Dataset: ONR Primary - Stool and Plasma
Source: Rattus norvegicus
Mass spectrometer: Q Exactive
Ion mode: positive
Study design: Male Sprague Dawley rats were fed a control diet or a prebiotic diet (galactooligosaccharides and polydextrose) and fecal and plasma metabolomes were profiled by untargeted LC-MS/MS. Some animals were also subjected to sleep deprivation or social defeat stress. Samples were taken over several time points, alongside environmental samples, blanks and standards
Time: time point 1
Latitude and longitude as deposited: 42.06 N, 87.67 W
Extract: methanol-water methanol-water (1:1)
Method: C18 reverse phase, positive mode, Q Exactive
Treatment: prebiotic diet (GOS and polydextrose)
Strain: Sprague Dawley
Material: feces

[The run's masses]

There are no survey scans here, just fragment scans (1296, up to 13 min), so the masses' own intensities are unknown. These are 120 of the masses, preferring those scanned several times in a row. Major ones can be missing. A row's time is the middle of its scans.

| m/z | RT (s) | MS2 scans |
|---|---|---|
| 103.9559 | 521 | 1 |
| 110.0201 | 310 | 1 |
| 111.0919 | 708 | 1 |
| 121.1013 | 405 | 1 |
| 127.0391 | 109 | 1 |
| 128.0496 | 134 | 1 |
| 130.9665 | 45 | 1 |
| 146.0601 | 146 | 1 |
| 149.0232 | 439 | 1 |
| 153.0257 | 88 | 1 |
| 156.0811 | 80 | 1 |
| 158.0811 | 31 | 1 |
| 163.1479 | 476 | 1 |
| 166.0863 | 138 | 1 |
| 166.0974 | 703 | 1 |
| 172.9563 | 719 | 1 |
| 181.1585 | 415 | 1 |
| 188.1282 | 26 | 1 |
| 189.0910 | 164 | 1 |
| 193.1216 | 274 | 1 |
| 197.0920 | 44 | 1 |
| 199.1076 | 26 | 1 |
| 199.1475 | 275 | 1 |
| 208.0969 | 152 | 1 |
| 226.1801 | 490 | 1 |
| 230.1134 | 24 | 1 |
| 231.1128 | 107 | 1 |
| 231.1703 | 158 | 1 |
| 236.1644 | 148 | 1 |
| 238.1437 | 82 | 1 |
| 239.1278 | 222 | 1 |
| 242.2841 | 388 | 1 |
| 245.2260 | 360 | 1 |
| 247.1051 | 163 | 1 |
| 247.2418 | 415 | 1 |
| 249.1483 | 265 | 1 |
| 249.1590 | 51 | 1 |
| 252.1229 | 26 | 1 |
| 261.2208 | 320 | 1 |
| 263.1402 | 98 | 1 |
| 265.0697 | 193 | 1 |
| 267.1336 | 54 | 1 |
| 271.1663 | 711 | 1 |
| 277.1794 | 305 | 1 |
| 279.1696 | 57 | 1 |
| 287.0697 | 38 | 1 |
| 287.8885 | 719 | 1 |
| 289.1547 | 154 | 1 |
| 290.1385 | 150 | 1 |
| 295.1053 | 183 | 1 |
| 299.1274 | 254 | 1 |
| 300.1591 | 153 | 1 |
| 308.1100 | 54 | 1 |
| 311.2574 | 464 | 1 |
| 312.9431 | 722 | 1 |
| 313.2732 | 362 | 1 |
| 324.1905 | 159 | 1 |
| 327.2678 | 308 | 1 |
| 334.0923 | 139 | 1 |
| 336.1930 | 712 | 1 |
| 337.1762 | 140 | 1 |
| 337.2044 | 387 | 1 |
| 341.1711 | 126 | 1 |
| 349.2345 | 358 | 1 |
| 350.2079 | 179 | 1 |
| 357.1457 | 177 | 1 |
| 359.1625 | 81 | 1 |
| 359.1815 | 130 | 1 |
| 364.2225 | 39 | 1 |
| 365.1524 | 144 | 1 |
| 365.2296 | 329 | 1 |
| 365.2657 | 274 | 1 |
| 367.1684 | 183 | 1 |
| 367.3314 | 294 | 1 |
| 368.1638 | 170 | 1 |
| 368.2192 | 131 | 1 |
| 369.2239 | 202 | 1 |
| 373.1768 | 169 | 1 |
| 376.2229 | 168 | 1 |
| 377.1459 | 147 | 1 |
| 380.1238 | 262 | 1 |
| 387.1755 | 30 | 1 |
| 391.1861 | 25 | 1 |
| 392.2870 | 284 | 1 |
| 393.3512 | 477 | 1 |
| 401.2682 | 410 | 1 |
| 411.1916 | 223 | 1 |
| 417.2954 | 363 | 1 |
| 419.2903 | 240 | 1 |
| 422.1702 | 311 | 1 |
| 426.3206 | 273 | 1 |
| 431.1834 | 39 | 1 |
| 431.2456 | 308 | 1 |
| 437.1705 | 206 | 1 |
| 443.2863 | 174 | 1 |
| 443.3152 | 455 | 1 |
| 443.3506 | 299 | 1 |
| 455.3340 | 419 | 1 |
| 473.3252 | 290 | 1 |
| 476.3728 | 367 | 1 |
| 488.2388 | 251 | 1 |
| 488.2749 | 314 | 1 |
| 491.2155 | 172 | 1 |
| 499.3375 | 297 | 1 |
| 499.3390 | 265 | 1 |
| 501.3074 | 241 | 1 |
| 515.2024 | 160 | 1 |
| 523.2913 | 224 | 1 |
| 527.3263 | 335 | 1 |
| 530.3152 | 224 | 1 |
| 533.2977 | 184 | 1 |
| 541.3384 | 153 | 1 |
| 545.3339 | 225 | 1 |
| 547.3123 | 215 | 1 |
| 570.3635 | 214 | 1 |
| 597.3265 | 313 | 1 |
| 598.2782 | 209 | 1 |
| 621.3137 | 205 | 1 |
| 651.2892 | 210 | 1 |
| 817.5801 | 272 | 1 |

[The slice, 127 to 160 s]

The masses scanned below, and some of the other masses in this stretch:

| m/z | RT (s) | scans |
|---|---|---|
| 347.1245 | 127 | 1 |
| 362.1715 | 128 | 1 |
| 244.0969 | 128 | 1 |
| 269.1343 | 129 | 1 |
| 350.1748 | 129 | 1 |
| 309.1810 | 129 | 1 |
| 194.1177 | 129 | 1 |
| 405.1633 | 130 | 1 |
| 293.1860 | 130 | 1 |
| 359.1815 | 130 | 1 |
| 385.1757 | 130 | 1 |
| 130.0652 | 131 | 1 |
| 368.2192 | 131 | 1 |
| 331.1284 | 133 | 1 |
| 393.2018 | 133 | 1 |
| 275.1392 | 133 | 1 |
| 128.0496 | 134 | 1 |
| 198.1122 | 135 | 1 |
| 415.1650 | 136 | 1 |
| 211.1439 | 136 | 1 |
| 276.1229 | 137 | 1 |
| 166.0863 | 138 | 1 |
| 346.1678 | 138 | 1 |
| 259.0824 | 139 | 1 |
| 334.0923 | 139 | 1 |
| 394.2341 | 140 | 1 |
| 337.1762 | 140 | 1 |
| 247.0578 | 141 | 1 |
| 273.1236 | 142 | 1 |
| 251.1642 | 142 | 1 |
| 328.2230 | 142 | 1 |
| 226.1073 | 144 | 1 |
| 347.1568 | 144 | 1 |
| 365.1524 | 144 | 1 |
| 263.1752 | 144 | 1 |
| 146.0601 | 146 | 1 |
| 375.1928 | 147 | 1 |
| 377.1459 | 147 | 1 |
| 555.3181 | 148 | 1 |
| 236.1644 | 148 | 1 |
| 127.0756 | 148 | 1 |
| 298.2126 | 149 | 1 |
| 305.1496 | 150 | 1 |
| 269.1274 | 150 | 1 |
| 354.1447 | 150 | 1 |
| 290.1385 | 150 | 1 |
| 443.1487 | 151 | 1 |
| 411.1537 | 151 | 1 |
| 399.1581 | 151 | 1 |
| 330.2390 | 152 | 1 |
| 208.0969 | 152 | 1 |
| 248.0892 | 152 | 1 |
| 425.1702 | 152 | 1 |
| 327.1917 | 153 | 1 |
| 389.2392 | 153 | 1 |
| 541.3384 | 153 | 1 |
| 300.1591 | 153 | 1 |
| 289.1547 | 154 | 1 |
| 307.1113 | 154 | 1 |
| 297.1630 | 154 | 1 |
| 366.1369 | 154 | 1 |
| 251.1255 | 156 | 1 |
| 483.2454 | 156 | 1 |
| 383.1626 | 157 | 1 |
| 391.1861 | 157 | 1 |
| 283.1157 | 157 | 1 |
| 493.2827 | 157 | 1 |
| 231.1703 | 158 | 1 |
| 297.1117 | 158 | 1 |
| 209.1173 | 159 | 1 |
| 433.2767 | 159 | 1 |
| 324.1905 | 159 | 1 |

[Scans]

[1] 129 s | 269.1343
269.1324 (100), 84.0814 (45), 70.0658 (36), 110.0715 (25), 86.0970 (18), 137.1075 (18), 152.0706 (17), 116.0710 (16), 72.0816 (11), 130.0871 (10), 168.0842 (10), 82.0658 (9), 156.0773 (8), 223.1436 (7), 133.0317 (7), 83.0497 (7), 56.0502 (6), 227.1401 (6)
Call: By mass alone: 156.0773 C6H10N3O2+, 130.0871 C6H12NO2+, 116.0710 C5H10NO2+, 110.0715 C5H8N3+, 86.0970 C5H12N+, 84.0814 C5H10N+, 83.0497 C5H7O+, 82.0658 C5H8N+, 70.0658 C4H8N+, 56.0502 C3H6N+. Often a marker: 110.0715 (histidine immonium), 86.0970 (leucine or isoleucine immonium), 84.0814 (lysine or pipecolate immonium); isomers are possible.

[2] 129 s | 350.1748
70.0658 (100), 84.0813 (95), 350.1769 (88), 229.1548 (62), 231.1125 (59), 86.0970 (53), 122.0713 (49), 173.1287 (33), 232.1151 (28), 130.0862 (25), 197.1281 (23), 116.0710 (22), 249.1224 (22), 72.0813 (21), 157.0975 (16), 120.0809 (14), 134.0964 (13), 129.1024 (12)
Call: Ion formula probably C14H28N3O5S+. A better scan would help confirm this.
Assigned peaks: 70.0658 C4H8N+ | 72.0813 C4H10N+ | 84.0813 C5H10N+ | 86.0970 C5H12N+ | 116.0710 C5H10NO2+ | 120.0809 C8H10N+ | 122.0713 C6H8N3+ | 129.1024 C6H13N2O+ | 130.0862 C6H12NO2+ | 134.0964 C9H12N+ | 157.0975 C7H13N2O2+ loss of C7H15NO3S | 173.1287 C8H17N2O2+ loss of C6H11NO3S | 197.1281 C10H17N2O2+ loss of C4H11NO3S | 229.1548 C11H21N2O3+ loss of C3H7NO2S | 231.1125 C13H15N2O2+ | 350.1769 C14H28N3O5S+ precursor
Possible structures for C14H27N3O5S [M+H]+ (probability): Ser-Met-Leu, CSCCC(NC(=O)C(N)CO)C(=O)NC(CC(C)C)C(=O)O (0.11) | Ser-Met-Ile, CCC(C)C(NC(=O)C(CCSC)NC(=O)C(N)CO)C(=O)O (0.06) | other (0.83)

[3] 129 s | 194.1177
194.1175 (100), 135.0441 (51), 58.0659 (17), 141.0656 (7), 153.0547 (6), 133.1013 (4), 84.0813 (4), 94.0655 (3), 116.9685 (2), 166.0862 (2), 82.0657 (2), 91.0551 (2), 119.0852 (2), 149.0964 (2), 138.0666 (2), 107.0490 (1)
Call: Tentatively (4-carboxyphenyl)methyl-trimethylazanium, C[N+](C)(C)Cc1ccc(C(=O)O)cc1 (C11H16NO2, [M]+).
Assigned peaks: 58.0659 C3H8N+ loss of C8H8O2 | 84.0813 C5H10N+ loss of C6H6O2 | 94.0655 C6H8N+ loss of C5H8O2 | 133.1013 C10H13+ loss of CH3NO2 | 135.0441 C8H7O2+ loss of C3H9N | 194.1175 C11H16NO2+ precursor
Possible structures for C11H16NO2 [M]+ (probability): (4-carboxyphenyl)methyl-trimethylazanium, C[N+](C)(C)Cc1ccc(C(=O)O)cc1 (0.54) | (3-carboxyphenyl)methyl-trimethylazanium, C[N+](C)(C)Cc1cccc(C(=O)O)c1 (0.06) | other (0.40)

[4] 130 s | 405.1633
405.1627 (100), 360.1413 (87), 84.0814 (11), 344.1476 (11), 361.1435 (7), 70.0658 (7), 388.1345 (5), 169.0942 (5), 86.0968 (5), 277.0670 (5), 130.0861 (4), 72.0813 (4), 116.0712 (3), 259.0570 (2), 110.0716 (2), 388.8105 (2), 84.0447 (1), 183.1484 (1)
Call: Formula candidates: C18H26N2NaO7+, score 0.20. By mass alone: 86.0968 C5H12N+, 84.0814 C5H10N+, 70.0658 C4H8N+.

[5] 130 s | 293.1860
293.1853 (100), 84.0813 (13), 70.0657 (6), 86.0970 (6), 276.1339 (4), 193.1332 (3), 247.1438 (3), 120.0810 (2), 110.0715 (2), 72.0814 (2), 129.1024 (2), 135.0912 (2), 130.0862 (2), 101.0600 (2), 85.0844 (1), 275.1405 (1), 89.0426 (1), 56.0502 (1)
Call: Ion formula probably C16H25N2O3+.
Assigned peaks: 56.0502 C3H6N+ | 70.0657 C4H8N+ | 72.0814 C4H10N+ | 84.0813 C5H10N+ | 86.0970 C5H12N+ | 101.0600 C5H9O2+ loss of C11H16N2O | 120.0810 C8H10N+ loss of C8H15NO3 | 129.1024 C6H13N2O+ loss of C10H12O2 | 130.0862 C6H12NO2+ loss of C10H13NO | 135.0912 C8H11N2+ loss of C8H14O3 | 193.1332 C11H17N2O+ loss of C5H8O2 | 247.1438 C14H19N2O2+ loss of C2H6O | 293.1853 C16H25N2O3+ precursor

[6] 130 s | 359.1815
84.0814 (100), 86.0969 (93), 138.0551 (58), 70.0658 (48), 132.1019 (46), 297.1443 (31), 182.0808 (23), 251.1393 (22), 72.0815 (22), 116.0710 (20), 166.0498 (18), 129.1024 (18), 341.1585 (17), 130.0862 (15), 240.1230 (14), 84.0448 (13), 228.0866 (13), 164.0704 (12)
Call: Ion formula probably C16H27N2O7+. This ion alone may not settle the call.
Assigned peaks: 70.0658 C4H8N+ | 72.0815 C4H10N+ | 84.0448 C4H6NO+ | 84.0814 C5H10N+ | 86.0969 C5H12N+ | 116.0710 C5H10NO2+ | 129.1024 C6H13N2O+ | 130.0862 C6H12NO2+ | 132.1019 C6H14NO2+ | 138.0551 C7H8NO2+ | 164.0704 C9H10NO2+ loss of C7H17NO5 | 166.0498 C8H8NO3+ loss of C8H19NO4 | 182.0808 C9H12NO3+ loss of C7H15NO4 | 228.0866 C10H14NO5+ loss of C6H13NO2 | 240.1230 C12H18NO4+ loss of C4H9NO3 | 251.1393 C13H19N2O3+ loss of C3H8O4 | 297.1443 C14H21N2O5+ loss of C2H6O2

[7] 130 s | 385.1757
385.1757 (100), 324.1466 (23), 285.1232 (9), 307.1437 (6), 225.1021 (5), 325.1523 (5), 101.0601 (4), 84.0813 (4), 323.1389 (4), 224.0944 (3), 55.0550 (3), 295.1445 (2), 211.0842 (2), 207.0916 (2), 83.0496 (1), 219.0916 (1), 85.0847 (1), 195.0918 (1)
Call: Formula candidates: C21H25N2O5+, score 0.76. The first would be C21H24N2O5 as [M+H]+. Assuming C21H25N2O5+: assigned product ions: 323.1389 C19H19N2O3+, 307.1437 C19H19N2O2+, 295.1445 C18H19N2O2+, 285.1232 C16H17N2O3+, 225.1021 C14H13N2O+, 219.0916 C15H11N2+, 207.0916 C14H11N2+, 195.0918 C13H11N2+, 101.0601 C5H9O2+, 84.0813 C5H10N+, 83.0496 C5H7O+, 55.0550 C4H7+.

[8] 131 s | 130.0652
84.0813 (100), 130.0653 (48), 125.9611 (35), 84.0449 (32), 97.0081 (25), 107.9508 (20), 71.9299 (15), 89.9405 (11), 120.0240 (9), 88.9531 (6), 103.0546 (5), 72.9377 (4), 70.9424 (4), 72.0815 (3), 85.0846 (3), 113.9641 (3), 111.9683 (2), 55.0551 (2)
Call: Ion formula probably C9H8N+. A better scan would help confirm this. Some main peaks are unassigned, so the spectrum may be mixed.

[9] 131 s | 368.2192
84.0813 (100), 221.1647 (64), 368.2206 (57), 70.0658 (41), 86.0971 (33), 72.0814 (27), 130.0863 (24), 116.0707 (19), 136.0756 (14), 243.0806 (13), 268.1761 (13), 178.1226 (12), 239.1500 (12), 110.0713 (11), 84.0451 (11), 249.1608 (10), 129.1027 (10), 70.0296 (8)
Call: By mass alone: 136.0756 C8H10NO+, 130.0863 C6H12NO2+, 129.1027 C6H13N2O+, 116.0707 C5H10NO2+, 110.0713 C5H8N3+, 86.0971 C5H12N+, 84.0813 C5H10N+, 84.0451 C4H6NO+, 72.0814 C4H10N+, 70.0658 C4H8N+. Often a marker: 86.0971 (leucine or isoleucine immonium), 84.0813 (lysine or pipecolate immonium), 70.0658 (proline immonium); isomers are possible.

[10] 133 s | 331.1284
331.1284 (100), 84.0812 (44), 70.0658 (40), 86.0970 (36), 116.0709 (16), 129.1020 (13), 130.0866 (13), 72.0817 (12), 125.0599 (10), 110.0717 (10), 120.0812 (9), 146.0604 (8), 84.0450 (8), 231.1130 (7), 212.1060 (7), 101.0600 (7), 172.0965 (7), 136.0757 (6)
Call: Formula candidates: C17H19N2O5+, score 0.64. The first would be C17H18N2O5 as [M+H]+. Assuming C17H19N2O5+: fragments: 231.1130 C13H15N2O2+, 172.0965 C8H14NO3+, 146.0604 C9H8NO+, 136.0757 C8H10NO+, 130.0866 C6H12NO2+, 129.1020 C6H13N2O+, 125.0599 C7H9O2+, 120.0812 C8H10N+, 116.0709 C5H10NO2+, 101.0600 C5H9O2+, 86.0970 C5H12N+, 84.0812 C5H10N+, 84.0450 C4H6NO+, 72.0817 C4H10N+, 70.0658 C4H8N+.

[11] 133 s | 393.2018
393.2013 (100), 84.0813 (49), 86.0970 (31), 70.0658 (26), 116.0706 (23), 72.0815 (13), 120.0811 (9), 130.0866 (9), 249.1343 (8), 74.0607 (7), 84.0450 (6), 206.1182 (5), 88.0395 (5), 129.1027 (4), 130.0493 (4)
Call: Formula candidates: C20H29N2O6+, score 0.73. The first would be C20H28N2O6 as [M+H]+. Assuming C20H29N2O6+: assigned ions: 249.1343 C11H21O6+, 206.1182 C12H16NO2+, 130.0866 C6H12NO2+, 130.0493 C5H8NO3+, 129.1027 C6H13N2O+, 120.0811 C8H10N+, 116.0706 C5H10NO2+, 88.0395 C3H6NO2+, 86.0970 C5H12N+, 84.0813 C5H10N+, 84.0450 C4H6NO+, 74.0607 C3H8NO+, 72.0815 C4H10N+, 70.0658 C4H8N+.

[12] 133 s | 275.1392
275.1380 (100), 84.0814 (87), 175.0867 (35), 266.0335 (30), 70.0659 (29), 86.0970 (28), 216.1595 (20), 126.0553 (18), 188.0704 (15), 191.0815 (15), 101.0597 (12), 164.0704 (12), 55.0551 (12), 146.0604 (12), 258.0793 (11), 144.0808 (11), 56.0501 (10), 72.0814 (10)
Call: Ion formula probably C15H19N2O3+.
Assigned peaks: 55.0551 C4H7+ | 56.0501 C3H6N+ | 70.0659 C4H8N+ | 72.0814 C4H10N+ | 84.0814 C5H10N+ loss of C10H9NO3 | 86.0970 C5H12N+ loss of C10H7NO3 | 101.0597 C5H9O2+ loss of C10H10N2O | 126.0553 C6H8NO2+ loss of C9H11NO | 144.0808 C10H10N+ loss of C5H9NO3 | 146.0604 C9H8NO+ loss of C6H11NO2 | 164.0704 C9H10NO2+ loss of C6H9NO | 175.0867 C10H11N2O+ loss of C5H8O2 | 188.0704 C11H10NO2+ loss of C4H9NO | 191.0815 C10H11N2O2+ loss of C5H8O | 275.1380 C15H19N2O3+ precursor
Possible structures for C15H15NO3 [M+NH4]+ (probability): O=C1C(=Cc2ccc3c(c2)OCO3)N2CCC1CC2 (0.10) | 3-(piperidin-1-ylmethylidene)chromene-2,4-dione, O=C1Oc2ccccc2C(=O)C1=CN1CCCCC1 (0.03) | other (0.87)

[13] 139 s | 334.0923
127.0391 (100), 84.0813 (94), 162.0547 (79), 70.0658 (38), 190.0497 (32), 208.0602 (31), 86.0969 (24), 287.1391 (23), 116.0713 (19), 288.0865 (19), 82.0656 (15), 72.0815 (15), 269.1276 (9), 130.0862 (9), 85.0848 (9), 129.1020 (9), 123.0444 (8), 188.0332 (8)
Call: Formula only (level 4): C16H15NO7, [M+H]+.
Assigned peaks: 70.0658 C4H8N+ | 72.0815 C4H10N+ | 82.0656 C5H8N+ | 84.0813 C5H10N+ | 116.0713 C5H10NO2+ | 123.0444 C7H7O2+ | 127.0391 C6H7O3+ | 162.0547 C9H8NO2+ loss of C7H8O5 | 190.0497 C10H8NO3+ loss of C6H8O4 | 208.0602 C10H10NO4+ loss of C6H6O3 | 288.0865 C15H14NO5+ loss of CH2O2

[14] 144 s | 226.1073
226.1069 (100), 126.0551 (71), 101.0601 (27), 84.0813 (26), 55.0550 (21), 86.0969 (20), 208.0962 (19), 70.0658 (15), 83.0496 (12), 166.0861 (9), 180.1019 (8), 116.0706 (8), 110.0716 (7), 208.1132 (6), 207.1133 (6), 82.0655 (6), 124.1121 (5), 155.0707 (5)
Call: Ion C11H16NO4+, likely [M+H]+ of C11H15NO4; structure open.
Assigned peaks: 55.0550 C4H7+ loss of C7H9NO4 | 70.0658 C4H8N+ loss of C7H8O4 | 82.0655 C5H8N+ loss of C6H8O4 | 83.0496 C5H7O+ loss of C6H9NO3 | 84.0813 C5H10N+ loss of C6H6O4 | 86.0969 C5H12N+ loss of C6H4O4 | 101.0601 C5H9O2+ loss of C6H7NO2 | 116.0706 C5H10NO2+ loss of C6H6O2 | 124.1121 C8H14N+ loss of C3H2O4 | 126.0551 C6H8NO2+ loss of C5H8O2 | 155.0707 C8H11O3+ loss of C3H5NO | 166.0861 C9H12NO2+ loss of C2H4O2 | 180.1019 C10H14NO2+ loss of CH2O2 | 226.1069 C11H16NO4+ precursor

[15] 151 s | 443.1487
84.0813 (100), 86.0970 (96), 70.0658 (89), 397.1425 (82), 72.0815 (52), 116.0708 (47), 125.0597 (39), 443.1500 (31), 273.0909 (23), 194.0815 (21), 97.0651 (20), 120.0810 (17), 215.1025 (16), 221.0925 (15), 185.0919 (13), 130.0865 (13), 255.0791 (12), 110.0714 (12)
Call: Formula candidates: C19H27N2O8S+, score 0.30. By mass alone: 130.0865 C6H12NO2+, 125.0597 C7H9O2+, 120.0810 C8H10N+, 116.0708 C5H10NO2+, 110.0714 C5H8N3+, 97.0651 C6H9O+, 86.0970 C5H12N+, 84.0813 C5H10N+, 72.0815 C4H10N+, 70.0658 C4H8N+. Often a marker: 120.0810 (phenylalanine immonium), 86.0970 (leucine or isoleucine immonium), 84.0813 (lysine or pipecolate immonium); isomers are possible.

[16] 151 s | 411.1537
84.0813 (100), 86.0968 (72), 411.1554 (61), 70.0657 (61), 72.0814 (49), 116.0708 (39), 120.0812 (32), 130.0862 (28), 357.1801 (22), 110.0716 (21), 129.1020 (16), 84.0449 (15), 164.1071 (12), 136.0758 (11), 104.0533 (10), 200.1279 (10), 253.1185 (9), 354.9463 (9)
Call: Formula candidates: C14H27N4O8S+, score 0.25. By mass alone: 164.1071 C10H14NO+, 136.0758 C8H10NO+, 130.0862 C6H12NO2+, 120.0812 C8H10N+, 116.0708 C5H10NO2+, 110.0716 C5H8N3+, 86.0968 C5H12N+, 84.0813 C5H10N+, 84.0449 C4H6NO+, 72.0814 C4H10N+, 70.0657 C4H8N+. Often a marker: 120.0812 (phenylalanine immonium), 110.0716 (histidine immonium), 86.0968 (leucine or isoleucine immonium); isomers are possible.

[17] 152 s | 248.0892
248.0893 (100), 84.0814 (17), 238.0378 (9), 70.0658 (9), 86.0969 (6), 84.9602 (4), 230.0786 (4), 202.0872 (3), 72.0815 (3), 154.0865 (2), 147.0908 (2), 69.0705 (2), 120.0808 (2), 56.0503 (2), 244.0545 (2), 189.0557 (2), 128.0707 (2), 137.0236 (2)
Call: The ion is C11H15NNaO4+. This ion alone may not settle the call.
Assigned peaks: 56.0503 C3H6N+ loss of C8H9NaO4 | 69.0705 C5H9+ loss of C6H6NNaO4 | 70.0658 C4H8N+ loss of C7H7NaO4 | 72.0815 C4H10N+ loss of C7H5NaO4 | 84.0814 C5H10N+ loss of C6H5NaO4 | 86.0969 C5H12N+ loss of C6H3NaO4 | 120.0808 C8H10N+ loss of C3H5NaO4 | 128.0707 C6H10NO2+ loss of C5H5NaO2 | 137.0236 C7H5O3+ loss of C4H10NNaO | 154.0865 C8H12NO2+ loss of C3H3NaO2 | 189.0557 C11H9O3+ | 230.0786 C11H13NNaO3+ loss of H2O | 248.0893 C11H15NNaO4+ precursor

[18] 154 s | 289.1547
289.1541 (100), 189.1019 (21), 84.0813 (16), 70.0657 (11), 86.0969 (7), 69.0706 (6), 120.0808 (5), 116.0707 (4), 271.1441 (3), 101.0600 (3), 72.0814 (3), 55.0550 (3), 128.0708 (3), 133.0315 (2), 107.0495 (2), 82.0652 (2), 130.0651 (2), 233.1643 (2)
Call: Best formula C16H20N2O3 as [M+H]+; not identified further.
Assigned peaks: 55.0550 C4H7+ | 69.0706 C5H9+ | 70.0657 C4H8N+ | 72.0814 C4H10N+ | 82.0652 C5H8N+ | 84.0813 C5H10N+ | 86.0969 C5H12N+ | 101.0600 C5H9O2+ loss of C11H12N2O | 107.0495 C7H7O+ loss of C9H14N2O2 | 116.0707 C5H10NO2+ loss of C11H11NO | 120.0808 C8H10N+ loss of C8H11NO3 | 128.0708 C6H10NO2+ loss of C10H11NO | 130.0651 C9H8N+ loss of C7H13NO3 | 189.1019 C11H13N2O+ loss of C5H8O2 | 271.1441 C16H19N2O2+ loss of H2O | 289.1541 C16H21N2O3+ precursor

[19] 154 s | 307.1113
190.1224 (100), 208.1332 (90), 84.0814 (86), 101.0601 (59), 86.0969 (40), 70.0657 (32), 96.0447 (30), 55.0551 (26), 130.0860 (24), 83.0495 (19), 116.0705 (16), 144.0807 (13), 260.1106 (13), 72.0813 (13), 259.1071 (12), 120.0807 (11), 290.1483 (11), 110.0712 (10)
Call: Formula candidates: C15H19N2O3S+, score 0.26. By mass alone: 144.0807 C10H10N+, 120.0807 C8H10N+, 116.0705 C5H10NO2+, 110.0712 C5H8N3+, 101.0601 C5H9O2+, 96.0447 C5H6NO+, 86.0969 C5H12N+, 84.0814 C5H10N+, 83.0495 C5H7O+, 72.0813 C4H10N+, 70.0657 C4H8N+. Often a marker: 86.0969 (leucine or isoleucine immonium), 84.0814 (lysine or pipecolate immonium), 70.0657 (proline immonium); isomers are possible.

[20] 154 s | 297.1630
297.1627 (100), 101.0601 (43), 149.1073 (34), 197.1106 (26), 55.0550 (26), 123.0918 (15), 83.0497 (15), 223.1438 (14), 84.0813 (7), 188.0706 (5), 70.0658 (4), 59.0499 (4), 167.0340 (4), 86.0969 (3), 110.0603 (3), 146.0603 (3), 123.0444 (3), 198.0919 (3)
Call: Formula candidates: C15H25N2O2S+, score 0.49. By mass alone: 149.1073 C9H13N2+, 123.0918 C7H11N2+, 123.0444 C7H7O2+, 110.0603 C6H8NO+, 101.0601 C5H9O2+, 86.0969 C5H12N+, 84.0813 C5H10N+, 83.0497 C5H7O+, 70.0658 C4H8N+, 59.0499 C3H7O+. Often a marker: 84.0813 (lysine or pipecolate immonium); isomers are possible.

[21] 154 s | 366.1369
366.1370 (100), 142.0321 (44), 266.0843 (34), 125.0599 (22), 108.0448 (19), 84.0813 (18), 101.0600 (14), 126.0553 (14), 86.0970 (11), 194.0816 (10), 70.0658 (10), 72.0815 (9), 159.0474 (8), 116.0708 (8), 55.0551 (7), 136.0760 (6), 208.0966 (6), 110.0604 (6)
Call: C18H24NO5S+ fits the precursor's mass; [M+H]+ of C18H23NO5S. Structure not assigned.
Assigned peaks: 55.0551 C4H7+ | 70.0658 C4H8N+ | 72.0815 C4H10N+ | 84.0813 C5H10N+ | 86.0970 C5H12N+ | 101.0600 C5H9O2+ | 108.0448 C6H6NO+ | 110.0604 C6H8NO+ | 116.0708 C5H10NO2+ | 125.0599 C7H9O2+ | 126.0553 C6H8NO2+ | 136.0760 C8H10NO+ | 142.0321 C6H8NOS+ | 159.0474 C7H11O2S+ | 194.0816 C10H12NO3+ loss of C8H12O2S | 208.0966 C11H14NO3+ loss of C7H10O2S | 266.0843 C13H16NO3S+ loss of C5H8O2 | 366.1370 C18H24NO5S+ precursor

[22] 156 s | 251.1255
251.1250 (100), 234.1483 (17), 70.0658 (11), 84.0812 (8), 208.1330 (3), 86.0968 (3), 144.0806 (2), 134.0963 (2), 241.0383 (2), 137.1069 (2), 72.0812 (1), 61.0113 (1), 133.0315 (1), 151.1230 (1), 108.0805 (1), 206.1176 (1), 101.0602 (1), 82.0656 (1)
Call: By mass alone: 144.0806 C10H10N+, 134.0963 C9H12N+, 108.0805 C7H10N+, 101.0602 C5H9O2+, 86.0968 C5H12N+, 84.0812 C5H10N+, 82.0656 C5H8N+, 72.0812 C4H10N+, 70.0658 C4H8N+. Often a marker: 86.0968 (leucine or isoleucine immonium), 84.0812 (lysine or pipecolate immonium), 70.0658 (proline immonium); isomers are possible.

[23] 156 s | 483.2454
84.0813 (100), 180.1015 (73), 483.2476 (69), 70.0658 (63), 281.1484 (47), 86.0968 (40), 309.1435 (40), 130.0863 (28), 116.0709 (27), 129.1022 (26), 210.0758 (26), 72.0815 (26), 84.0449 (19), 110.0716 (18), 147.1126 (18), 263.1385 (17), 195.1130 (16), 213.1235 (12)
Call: By mass alone: 147.1126 C6H15N2O2+, 130.0863 C6H12NO2+, 129.1022 C6H13N2O+, 116.0709 C5H10NO2+, 110.0716 C5H8N3+, 86.0968 C5H12N+, 84.0813 C5H10N+, 84.0449 C4H6NO+, 72.0815 C4H10N+, 70.0658 C4H8N+. Often a marker: 110.0716 (histidine immonium), 86.0968 (leucine or isoleucine immonium), 84.0813 (lysine or pipecolate immonium); isomers are possible.

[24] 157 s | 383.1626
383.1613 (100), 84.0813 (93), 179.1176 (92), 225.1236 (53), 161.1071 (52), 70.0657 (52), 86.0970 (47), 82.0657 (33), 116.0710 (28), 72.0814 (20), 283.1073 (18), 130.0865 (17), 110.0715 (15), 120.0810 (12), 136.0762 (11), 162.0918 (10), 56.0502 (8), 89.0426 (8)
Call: Formula candidates: C18H27N2O5S+, score 0.41. By mass alone: 161.1071 C10H13N2+, 136.0762 C8H10NO+, 130.0865 C6H12NO2+, 120.0810 C8H10N+, 116.0710 C5H10NO2+, 110.0715 C5H8N3+, 86.0970 C5H12N+, 84.0813 C5H10N+, 82.0657 C5H8N+, 72.0814 C4H10N+, 70.0657 C4H8N+, 56.0502 C3H6N+. Often a marker: 110.0715 (histidine immonium), 86.0970 (leucine or isoleucine immonium), 84.0813 (lysine or pipecolate immonium); isomers are possible.

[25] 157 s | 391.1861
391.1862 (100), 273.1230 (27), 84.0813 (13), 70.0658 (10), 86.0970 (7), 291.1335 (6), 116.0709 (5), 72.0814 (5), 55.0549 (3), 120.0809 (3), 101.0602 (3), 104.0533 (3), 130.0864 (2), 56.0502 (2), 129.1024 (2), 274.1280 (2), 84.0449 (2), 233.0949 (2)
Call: Formula candidates: C20H27N2O6+, score 0.68. The first would be C20H26N2O6 as [M+H]+. Assuming C20H27N2O6+: fragment formulas: 291.1335 C15H19N2O4+, 273.1230 C15H17N2O3+, 130.0864 C6H12NO2+, 129.1024 C6H13N2O+, 120.0809 C8H10N+, 116.0709 C5H10NO2+, 101.0602 C5H9O2+, 86.0970 C5H12N+, 84.0813 C5H10N+, 84.0449 C4H6NO+, 72.0814 C4H10N+, 70.0658 C4H8N+, 56.0502 C3H6N+, 55.0549 C4H7+.

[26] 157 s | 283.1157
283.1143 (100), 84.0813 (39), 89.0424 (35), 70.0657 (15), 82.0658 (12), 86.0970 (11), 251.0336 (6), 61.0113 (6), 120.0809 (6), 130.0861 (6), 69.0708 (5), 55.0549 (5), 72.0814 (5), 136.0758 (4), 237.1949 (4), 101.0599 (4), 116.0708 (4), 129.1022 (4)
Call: By mass alone: 136.0758 C8H10NO+, 129.1022 C6H13N2O+, 120.0809 C8H10N+, 116.0708 C5H10NO2+, 101.0599 C5H9O2+, 86.0970 C5H12N+, 84.0813 C5H10N+, 82.0658 C5H8N+, 72.0814 C4H10N+, 70.0657 C4H8N+, 55.0549 C4H7+. Often a marker: 86.0970 (leucine or isoleucine immonium), 84.0813 (lysine or pipecolate immonium), 70.0657 (proline immonium); isomers are possible.

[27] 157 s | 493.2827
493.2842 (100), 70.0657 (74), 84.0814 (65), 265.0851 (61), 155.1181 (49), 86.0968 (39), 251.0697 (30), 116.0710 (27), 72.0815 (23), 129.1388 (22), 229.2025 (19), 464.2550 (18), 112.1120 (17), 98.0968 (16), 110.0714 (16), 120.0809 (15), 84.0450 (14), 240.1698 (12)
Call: Ion formula probably C28H37N4O4+.
Assigned peaks: 70.0657 C4H8N+ | 72.0815 C4H10N+ | 84.0450 C4H6NO+ | 84.0814 C5H10N+ | 86.0968 C5H12N+ | 98.0968 C6H12N+ | 110.0714 C5H8N3+ | 112.1120 C7H14N+ | 116.0710 C5H10NO2+ | 120.0809 C8H10N+ | 129.1388 C7H17N2+ | 155.1181 C8H15N2O+ | 229.2025 C11H25N4O+ | 265.0851 C15H11N3O2+• | 464.2550 C27H34N3O4+ loss of CH3N | 493.2842 C28H37N4O4+ precursor
Possible structures for C28H36N4O4 [M+H]+ (probability): O=C1C2c3cc(ccc3OC2c2ccc(O)cc2)C2CC(O)=NCCCN1CCCCNCCCN2 (0.21) | other (0.79)

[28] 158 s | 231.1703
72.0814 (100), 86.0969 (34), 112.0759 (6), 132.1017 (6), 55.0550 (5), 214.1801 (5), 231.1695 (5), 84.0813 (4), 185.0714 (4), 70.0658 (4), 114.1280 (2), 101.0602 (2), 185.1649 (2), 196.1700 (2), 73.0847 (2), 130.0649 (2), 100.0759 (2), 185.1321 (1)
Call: Ion C11H23N2O3+, likely [M+H]+ of C11H22N2O3; structure open. Likely class: Carboxylic acids and derivatives.
Assigned peaks: 55.0550 C4H7+ loss of C7H16N2O3 | 72.0814 C4H10N+ loss of C7H13NO3 | 84.0813 C5H10N+ loss of C6H13NO3 | 86.0969 C5H12N+ loss of C6H11NO3 | 112.0759 C6H10NO+ loss of C5H13NO2 | 132.1017 C6H14NO2+ loss of C5H9NO | 231.1695 C11H23N2O3+ precursor
Possible structures for C11H22N2O3 [M+H]+ (probability): Valylleucine, CC(C)CC(NC(=O)C(N)C(C)C)C(=O)O (0.12) | ValylIsoleucine, CCC(C)C(NC(=O)C(N)C(C)C)C(=O)O (0.07) | other (0.81)

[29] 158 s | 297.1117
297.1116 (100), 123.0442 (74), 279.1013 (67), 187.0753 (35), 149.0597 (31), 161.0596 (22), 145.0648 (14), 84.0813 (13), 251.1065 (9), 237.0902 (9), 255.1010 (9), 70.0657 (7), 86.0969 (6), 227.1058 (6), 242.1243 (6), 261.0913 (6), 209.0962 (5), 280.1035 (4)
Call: Precursor loses H2O to 279.1013, C2H2O to 255.1010, CH2O2 to 251.1065, C2H4O2 to 237.0902. By mass alone: 123.0442 C7H7O2+, 86.0969 C5H12N+, 84.0813 C5H10N+, 70.0657 C4H8N+. Often a marker: 84.0813 (lysine or pipecolate immonium); isomers are possible.

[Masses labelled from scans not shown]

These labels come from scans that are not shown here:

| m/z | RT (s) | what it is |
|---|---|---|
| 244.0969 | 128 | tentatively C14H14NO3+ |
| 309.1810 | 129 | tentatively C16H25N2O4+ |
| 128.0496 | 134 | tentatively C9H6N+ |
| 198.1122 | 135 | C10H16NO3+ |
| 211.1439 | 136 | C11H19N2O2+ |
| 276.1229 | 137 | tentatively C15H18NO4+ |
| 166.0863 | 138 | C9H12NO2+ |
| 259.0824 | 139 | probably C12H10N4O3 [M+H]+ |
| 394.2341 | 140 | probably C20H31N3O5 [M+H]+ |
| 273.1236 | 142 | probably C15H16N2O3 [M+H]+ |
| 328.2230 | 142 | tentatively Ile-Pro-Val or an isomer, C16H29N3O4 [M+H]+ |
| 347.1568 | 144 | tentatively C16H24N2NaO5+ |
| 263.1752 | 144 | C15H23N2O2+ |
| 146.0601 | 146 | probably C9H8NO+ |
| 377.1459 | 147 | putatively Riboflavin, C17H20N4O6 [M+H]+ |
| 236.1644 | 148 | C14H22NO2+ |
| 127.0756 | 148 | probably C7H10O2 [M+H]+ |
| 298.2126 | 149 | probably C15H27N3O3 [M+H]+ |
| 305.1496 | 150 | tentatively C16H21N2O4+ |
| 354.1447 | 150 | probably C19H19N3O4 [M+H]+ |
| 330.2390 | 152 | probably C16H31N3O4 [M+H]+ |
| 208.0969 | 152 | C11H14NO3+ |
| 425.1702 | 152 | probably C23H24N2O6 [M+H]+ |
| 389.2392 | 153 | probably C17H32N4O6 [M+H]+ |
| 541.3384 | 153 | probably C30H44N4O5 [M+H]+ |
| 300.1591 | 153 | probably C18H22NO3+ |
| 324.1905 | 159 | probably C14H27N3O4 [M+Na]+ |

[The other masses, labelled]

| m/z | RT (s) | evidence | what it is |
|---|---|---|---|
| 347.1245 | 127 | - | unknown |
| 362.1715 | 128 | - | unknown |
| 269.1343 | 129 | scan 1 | unknown |
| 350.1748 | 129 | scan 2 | tentatively C14H28N3O5S+ |
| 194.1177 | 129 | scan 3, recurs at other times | tentatively (4-carboxyphenyl)methyl-trimethylazanium, C11H16NO2 [M]+, usually a lab contaminant (perhaps background, or a peak's tail) |
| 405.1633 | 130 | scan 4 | unknown |
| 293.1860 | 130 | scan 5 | tentatively C16H25N2O3+ |
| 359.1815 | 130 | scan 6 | tentatively C16H27N2O7+ |
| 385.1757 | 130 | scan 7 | unknown |
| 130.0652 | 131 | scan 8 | tentatively C9H8N+ (the spectrum may be mixed) |
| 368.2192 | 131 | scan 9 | unknown |
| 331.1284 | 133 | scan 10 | unknown |
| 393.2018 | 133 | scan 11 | unknown |
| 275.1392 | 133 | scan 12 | tentatively C15H19N2O3+ |
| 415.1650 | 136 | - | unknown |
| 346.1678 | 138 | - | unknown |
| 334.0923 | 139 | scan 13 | probably C16H15NO7 [M+H]+ |
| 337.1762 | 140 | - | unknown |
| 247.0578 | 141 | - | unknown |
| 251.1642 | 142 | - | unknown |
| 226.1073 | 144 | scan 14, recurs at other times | probably C11H15NO4 [M+H]+ (perhaps background, or a peak's tail) |
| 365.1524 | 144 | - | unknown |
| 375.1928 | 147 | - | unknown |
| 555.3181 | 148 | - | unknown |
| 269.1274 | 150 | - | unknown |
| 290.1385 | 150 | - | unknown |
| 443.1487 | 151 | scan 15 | unknown |
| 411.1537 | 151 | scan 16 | unknown |
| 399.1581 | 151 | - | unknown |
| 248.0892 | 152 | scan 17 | probably C11H15NNaO4+ |
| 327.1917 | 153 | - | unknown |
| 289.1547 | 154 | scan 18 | probably C16H20N2O3 [M+H]+ |
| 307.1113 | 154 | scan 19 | unknown |
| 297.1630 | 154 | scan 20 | unknown |
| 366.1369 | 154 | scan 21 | probably C18H23NO5S [M+H]+ |
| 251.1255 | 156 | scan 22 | unknown |
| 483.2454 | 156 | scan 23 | unknown |
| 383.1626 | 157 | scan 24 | unknown |
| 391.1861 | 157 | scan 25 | unknown |
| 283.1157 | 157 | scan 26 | unknown |
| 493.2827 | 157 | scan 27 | tentatively C28H37N4O4+ |
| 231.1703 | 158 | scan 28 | probably C11H22N2O3 [M+H]+ |
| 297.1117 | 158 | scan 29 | unknown |
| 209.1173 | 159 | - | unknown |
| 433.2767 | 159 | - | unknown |